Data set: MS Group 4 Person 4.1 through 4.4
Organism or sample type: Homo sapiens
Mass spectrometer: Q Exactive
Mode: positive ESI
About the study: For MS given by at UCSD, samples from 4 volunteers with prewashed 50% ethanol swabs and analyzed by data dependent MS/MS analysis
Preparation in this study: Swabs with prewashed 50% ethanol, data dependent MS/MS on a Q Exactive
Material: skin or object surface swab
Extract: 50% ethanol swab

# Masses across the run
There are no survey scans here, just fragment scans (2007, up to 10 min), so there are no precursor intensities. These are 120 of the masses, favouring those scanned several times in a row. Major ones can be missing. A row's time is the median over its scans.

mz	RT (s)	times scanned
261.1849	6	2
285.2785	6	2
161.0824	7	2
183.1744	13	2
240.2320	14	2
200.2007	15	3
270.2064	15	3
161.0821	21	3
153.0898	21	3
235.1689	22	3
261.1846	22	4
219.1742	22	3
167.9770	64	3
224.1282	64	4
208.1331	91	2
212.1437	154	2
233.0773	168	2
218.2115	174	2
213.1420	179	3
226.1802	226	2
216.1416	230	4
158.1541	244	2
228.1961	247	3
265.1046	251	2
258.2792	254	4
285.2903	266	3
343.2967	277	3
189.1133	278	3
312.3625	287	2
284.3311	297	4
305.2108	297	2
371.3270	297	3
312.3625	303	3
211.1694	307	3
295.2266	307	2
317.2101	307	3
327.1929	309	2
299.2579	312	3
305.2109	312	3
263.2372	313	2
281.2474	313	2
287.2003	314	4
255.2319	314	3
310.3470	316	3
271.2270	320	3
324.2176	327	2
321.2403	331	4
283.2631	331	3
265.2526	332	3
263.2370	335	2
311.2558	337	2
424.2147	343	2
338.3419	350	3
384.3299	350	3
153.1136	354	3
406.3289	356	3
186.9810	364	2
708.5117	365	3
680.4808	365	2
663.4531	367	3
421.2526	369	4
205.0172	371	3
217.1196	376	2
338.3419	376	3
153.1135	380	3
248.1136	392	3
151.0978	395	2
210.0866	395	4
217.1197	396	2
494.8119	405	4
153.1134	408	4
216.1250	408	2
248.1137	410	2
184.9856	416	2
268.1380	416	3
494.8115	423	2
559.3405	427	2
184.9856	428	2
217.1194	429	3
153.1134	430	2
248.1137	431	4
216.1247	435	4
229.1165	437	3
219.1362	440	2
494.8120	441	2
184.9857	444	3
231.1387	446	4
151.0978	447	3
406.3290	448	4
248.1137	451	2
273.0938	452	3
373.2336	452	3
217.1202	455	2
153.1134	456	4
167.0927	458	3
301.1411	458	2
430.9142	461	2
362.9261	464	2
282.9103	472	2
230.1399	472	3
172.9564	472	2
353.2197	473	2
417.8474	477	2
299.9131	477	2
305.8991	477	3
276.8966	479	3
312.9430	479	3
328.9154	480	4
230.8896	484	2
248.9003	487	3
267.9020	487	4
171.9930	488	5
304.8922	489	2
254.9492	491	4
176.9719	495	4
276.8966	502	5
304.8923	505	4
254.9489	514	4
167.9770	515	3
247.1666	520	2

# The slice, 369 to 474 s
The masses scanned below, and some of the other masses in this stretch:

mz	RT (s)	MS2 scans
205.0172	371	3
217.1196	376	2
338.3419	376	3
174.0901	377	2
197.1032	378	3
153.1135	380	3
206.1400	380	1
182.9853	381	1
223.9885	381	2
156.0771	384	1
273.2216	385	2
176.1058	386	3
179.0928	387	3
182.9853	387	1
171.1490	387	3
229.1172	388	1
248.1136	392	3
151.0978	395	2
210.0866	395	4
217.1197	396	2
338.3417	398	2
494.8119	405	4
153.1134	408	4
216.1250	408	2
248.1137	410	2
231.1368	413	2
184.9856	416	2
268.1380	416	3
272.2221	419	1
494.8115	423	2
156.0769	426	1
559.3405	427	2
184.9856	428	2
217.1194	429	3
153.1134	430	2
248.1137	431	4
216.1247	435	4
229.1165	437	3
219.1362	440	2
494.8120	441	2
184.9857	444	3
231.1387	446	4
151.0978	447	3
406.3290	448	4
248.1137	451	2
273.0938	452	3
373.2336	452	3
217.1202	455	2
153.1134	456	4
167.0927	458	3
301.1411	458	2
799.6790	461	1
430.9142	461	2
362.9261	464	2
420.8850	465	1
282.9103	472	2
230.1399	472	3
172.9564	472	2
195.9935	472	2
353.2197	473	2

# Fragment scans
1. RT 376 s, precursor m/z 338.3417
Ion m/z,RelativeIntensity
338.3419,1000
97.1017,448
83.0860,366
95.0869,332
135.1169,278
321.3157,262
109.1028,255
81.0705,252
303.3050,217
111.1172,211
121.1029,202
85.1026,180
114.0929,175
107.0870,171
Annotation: C22H44NO+; most likely C22H43NO as [M+H]+. No structure assigned. A better scan would help confirm this.
Peaks: 81.0705 C6H9+; 83.0860 C6H11+; 97.1017 C7H13+; 111.1172 C8H15+; 135.1169 C10H15+; 303.3050 C22H39+; 321.3157 C22H41O+; 338.3419 C22H44NO+ precursor

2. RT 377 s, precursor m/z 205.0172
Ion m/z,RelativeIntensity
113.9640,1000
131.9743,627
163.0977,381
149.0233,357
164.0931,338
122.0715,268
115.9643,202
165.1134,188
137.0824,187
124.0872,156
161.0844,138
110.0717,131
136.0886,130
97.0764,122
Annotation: Reads as iron adduct ion (FeC7H9N4+). A better scan would help confirm this.

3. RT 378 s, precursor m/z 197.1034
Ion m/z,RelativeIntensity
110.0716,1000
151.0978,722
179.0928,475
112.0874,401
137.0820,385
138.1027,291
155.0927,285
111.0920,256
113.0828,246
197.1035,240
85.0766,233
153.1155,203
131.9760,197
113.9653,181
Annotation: C8H13N4O2+; most likely C8H12N4O2 as [M+H]+. No structure assigned.
Peaks: 85.0766 C4H9N2+; 110.0716 C5H8N3+; 111.0920 C6H11N2+; 112.0874 C5H10N3+; 113.0828 C4H9N4+; 137.0820 C6H9N4+; 138.1027 C7H12N3+; 151.0978 C7H11N4+; 155.0927 C6H11N4O+; 179.0928 C8H11N4O+; 197.1035 C8H13N4O2+ precursor
Possible structures for C8H12N4O2 [M+H]+ (probability): 2-acetamido-3-(1H-imidazol-5-yl)propanamide, CC(=O)NC(Cc1cnc[nH]1)C(N)=O, p=9%; N-acetyl-2-amino-3-(1H-imidazol-5-yl)propanamide, CC(=O)NC(=O)C(N)Cc1cnc[nH]1, p=6%; CC(=N)NC(Cc1cnc[nH]1)C(=O)O (in silico), p=3%; something else, p=82%

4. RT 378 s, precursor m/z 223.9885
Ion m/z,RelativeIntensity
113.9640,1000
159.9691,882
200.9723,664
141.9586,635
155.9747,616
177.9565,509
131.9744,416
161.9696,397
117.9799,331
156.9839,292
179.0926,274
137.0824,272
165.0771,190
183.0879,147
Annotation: Likely inorganic or metal-containing ion.

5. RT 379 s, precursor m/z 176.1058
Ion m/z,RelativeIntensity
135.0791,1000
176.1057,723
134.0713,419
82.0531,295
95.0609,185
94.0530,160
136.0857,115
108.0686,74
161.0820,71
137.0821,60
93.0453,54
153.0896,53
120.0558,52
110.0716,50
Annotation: Low-mass fragments fit 134.0713 C7H8N3+, 120.0558 C6H6N3+, 110.0716 C5H8N3+.

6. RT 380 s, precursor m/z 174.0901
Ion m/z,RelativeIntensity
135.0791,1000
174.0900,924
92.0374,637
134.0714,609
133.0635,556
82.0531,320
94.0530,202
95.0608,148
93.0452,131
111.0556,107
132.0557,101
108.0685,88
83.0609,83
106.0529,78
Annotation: Low-mass fragments fit 134.0714 C7H8N3+, 132.0557 C7H6N3+.

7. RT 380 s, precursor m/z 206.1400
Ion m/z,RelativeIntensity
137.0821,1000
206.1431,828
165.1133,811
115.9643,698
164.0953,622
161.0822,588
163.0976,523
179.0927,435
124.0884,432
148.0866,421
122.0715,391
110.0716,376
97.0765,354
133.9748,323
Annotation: Losses from the precursor: C2H7N to 161.0822. Low-mass fragments fit 122.0715 C6H8N3+, 110.0716 C5H8N3+, 97.0765 C5H9N2+.

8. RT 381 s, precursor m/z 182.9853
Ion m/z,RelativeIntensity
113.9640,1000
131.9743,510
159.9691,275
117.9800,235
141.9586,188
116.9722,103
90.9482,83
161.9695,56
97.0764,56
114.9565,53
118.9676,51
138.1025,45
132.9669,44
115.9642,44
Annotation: Likely inorganic or metal-containing ion.

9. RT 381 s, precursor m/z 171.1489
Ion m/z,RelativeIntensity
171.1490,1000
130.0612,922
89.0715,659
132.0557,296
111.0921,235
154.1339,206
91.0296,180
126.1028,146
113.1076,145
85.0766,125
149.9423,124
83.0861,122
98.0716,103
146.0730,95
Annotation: Tentative composition C9H19N2O+. This spectrum alone may not be enough to confirm it.

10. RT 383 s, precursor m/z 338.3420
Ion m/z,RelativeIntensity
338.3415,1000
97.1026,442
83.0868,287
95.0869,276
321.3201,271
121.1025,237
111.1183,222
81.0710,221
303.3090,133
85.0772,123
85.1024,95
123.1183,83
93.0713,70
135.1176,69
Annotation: Ion formula C22H44NO+; adduct and structure open. A better scan would help confirm this.

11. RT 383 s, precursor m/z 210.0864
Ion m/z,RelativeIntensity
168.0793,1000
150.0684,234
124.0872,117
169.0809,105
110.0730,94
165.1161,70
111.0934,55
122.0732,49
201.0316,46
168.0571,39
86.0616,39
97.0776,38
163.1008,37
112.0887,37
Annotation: Tentative composition C9H12N3O3+.

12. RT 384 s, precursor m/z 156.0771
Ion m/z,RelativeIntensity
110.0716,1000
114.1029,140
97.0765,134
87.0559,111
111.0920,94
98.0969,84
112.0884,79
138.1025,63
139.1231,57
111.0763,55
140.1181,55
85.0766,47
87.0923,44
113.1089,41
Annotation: [M+H]+ of C6H9N3O2; best candidate, uncertain: histidine, NC(Cc1c[nH]cn1)C(=O)O.
Peaks: 85.0766 C4H9N2+; 87.0559 C3H7N2O+; 97.0765 C5H9N2+; 110.0716 C5H8N3+
Possible structures for C6H9N3O2 [M+H]+ (probability): histidine, NC(Cc1c[nH]cn1)C(=O)O, p=54%; something else, p=46%

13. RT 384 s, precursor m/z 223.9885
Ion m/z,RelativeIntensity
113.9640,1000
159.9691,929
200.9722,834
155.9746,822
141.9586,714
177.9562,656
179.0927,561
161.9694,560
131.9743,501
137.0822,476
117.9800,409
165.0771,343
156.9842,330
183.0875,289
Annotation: Likely inorganic or metal-containing ion.

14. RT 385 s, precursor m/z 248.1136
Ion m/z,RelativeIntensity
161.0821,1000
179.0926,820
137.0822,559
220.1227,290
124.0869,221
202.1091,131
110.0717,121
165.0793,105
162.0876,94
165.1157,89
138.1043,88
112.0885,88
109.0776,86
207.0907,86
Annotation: Losses from the precursor: CH2O2 to 202.1091. Low-mass fragments fit 124.0869 C6H10N3+, 110.0717 C5H8N3+.

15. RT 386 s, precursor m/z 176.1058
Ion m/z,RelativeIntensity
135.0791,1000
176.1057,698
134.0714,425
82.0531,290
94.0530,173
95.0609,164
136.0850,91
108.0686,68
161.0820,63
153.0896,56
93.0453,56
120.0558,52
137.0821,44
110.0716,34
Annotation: Low-mass fragments fit 134.0714 C7H8N3+, 120.0558 C6H6N3+.

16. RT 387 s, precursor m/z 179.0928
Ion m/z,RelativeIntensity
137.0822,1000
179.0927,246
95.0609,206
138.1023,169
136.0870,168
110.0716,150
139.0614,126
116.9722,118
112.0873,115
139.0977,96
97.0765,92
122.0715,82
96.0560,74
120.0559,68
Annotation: C8H11N4O+; most likely C8H10N4O as [M+H]+. No structure assigned.
Peaks: 95.0609 C5H7N2+; 96.0560 C4H6N3+; 97.0765 C5H9N2+; 110.0716 C5H8N3+; 112.0873 C5H10N3+; 120.0559 C6H6N3+; 122.0715 C6H8N3+; 136.0870 C7H10N3+; 137.0822 C6H9N4+; 139.0614 C5H7N4O+; 179.0927 C8H11N4O+ precursor

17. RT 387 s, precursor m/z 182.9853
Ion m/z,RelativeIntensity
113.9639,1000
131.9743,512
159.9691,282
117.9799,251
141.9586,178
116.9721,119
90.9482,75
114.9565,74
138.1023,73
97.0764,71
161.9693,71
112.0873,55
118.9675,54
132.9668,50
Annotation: Likely inorganic or metal-containing ion.

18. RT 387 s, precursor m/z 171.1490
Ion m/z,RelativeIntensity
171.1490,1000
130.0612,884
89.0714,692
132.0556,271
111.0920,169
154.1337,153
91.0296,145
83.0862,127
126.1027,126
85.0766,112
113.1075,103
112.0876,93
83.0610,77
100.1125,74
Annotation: Tentative composition C9H19N2O+. This spectrum alone may not be enough to confirm it.

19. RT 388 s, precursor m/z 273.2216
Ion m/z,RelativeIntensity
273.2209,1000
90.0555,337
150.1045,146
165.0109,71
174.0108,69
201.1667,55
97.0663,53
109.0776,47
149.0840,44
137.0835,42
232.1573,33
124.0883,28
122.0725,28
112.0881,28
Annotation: Tentative composition C19H29O+. A better scan would help confirm this.

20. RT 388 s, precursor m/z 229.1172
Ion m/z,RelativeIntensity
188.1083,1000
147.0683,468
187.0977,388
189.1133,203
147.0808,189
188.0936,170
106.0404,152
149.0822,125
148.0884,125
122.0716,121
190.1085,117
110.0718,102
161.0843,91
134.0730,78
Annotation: Low-mass fragments fit 122.0716 C6H8N3+, 110.0718 C5H8N3+, 106.0404 C5H4N3+.

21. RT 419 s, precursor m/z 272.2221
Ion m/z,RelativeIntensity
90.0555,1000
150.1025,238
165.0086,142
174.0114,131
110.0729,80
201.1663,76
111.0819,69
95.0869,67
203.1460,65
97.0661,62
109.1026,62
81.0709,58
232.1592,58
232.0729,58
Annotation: C15H30NO3+; most likely C15H29NO3 as [M+H]+. No structure assigned. Class: Carboxylic acids and derivatives.
Peaks: 81.0709 C6H9+; 90.0555 C3H8NO2+

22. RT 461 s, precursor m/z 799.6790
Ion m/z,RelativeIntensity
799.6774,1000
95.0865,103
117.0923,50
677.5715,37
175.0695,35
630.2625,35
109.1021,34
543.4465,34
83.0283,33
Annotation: Tentative composition C49H92NaO6+.
Peaks: 95.0865 C7H11+; 109.1021 C8H13+; 117.0923 C6H13O2+; 799.6774 C49H92NaO6+ precursor

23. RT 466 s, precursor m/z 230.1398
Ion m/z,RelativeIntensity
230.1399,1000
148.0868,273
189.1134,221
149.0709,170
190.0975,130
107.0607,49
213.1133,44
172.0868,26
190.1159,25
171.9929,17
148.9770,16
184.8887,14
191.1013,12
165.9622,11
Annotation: Ion formula C12H16N5+; adduct and structure open.
Peaks: 107.0607 C6H7N2+; 148.0868 C8H10N3+; 149.0709 C6H7N5+•; 172.0868 C10H10N3+; 189.1134 C10H13N4+; 213.1133 C12H13N4+; 230.1399 C12H16N5+ precursor

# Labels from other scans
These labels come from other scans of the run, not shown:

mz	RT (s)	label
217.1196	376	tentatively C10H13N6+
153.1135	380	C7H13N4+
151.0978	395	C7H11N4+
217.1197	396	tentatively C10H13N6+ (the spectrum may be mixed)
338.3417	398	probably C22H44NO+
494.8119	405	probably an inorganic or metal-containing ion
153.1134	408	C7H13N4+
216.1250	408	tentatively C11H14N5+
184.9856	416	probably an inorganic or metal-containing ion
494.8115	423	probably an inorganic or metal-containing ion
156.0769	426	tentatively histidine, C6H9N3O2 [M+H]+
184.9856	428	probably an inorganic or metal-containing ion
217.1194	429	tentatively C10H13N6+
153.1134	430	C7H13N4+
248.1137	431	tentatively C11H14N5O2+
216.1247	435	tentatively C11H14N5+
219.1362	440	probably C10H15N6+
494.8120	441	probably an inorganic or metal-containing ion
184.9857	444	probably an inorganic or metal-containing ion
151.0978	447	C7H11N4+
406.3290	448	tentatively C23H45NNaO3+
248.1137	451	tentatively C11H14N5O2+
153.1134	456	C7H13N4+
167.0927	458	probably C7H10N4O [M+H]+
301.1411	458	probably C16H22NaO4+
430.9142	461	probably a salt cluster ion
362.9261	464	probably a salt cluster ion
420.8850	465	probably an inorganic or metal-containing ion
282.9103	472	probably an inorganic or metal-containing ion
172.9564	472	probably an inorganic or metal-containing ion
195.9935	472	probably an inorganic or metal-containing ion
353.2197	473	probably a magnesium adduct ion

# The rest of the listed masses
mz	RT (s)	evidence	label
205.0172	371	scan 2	probably an iron adduct ion
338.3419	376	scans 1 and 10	probably C22H43NO [M+H]+
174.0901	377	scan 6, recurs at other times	not assigned (perhaps background, or a peak's tail)
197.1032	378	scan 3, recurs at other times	probably C8H12N4O2 [M+H]+ (perhaps background, or a peak's tail)
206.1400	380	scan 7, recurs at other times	not assigned (perhaps background, or a peak's tail)
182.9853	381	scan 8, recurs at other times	probably an inorganic or metal-containing ion (perhaps background, or a peak's tail)
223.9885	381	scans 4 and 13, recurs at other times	probably an inorganic or metal-containing ion (perhaps background, or a peak's tail)
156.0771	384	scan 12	tentatively histidine, C6H9N3O2 [M+H]+
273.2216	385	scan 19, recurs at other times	tentatively C19H29O+ (perhaps background, or a peak's tail)
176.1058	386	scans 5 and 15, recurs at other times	not assigned (perhaps background, or a peak's tail)
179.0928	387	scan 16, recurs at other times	probably C8H10N4O [M+H]+ (perhaps background, or a peak's tail)
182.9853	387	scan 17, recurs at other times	probably an inorganic or metal-containing ion (perhaps background, or a peak's tail)
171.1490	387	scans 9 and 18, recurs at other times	tentatively C9H19N2O+ (perhaps background, or a peak's tail)
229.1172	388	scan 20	not assigned
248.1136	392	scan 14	not assigned
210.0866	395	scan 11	tentatively C9H12N3O3+
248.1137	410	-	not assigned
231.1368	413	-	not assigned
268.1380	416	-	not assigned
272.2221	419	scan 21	probably C15H29NO3 [M+H]+
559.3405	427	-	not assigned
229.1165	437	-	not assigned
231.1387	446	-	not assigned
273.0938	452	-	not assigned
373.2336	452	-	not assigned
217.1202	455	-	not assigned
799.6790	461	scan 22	tentatively C49H92NaO6+
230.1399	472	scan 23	C12H16N5+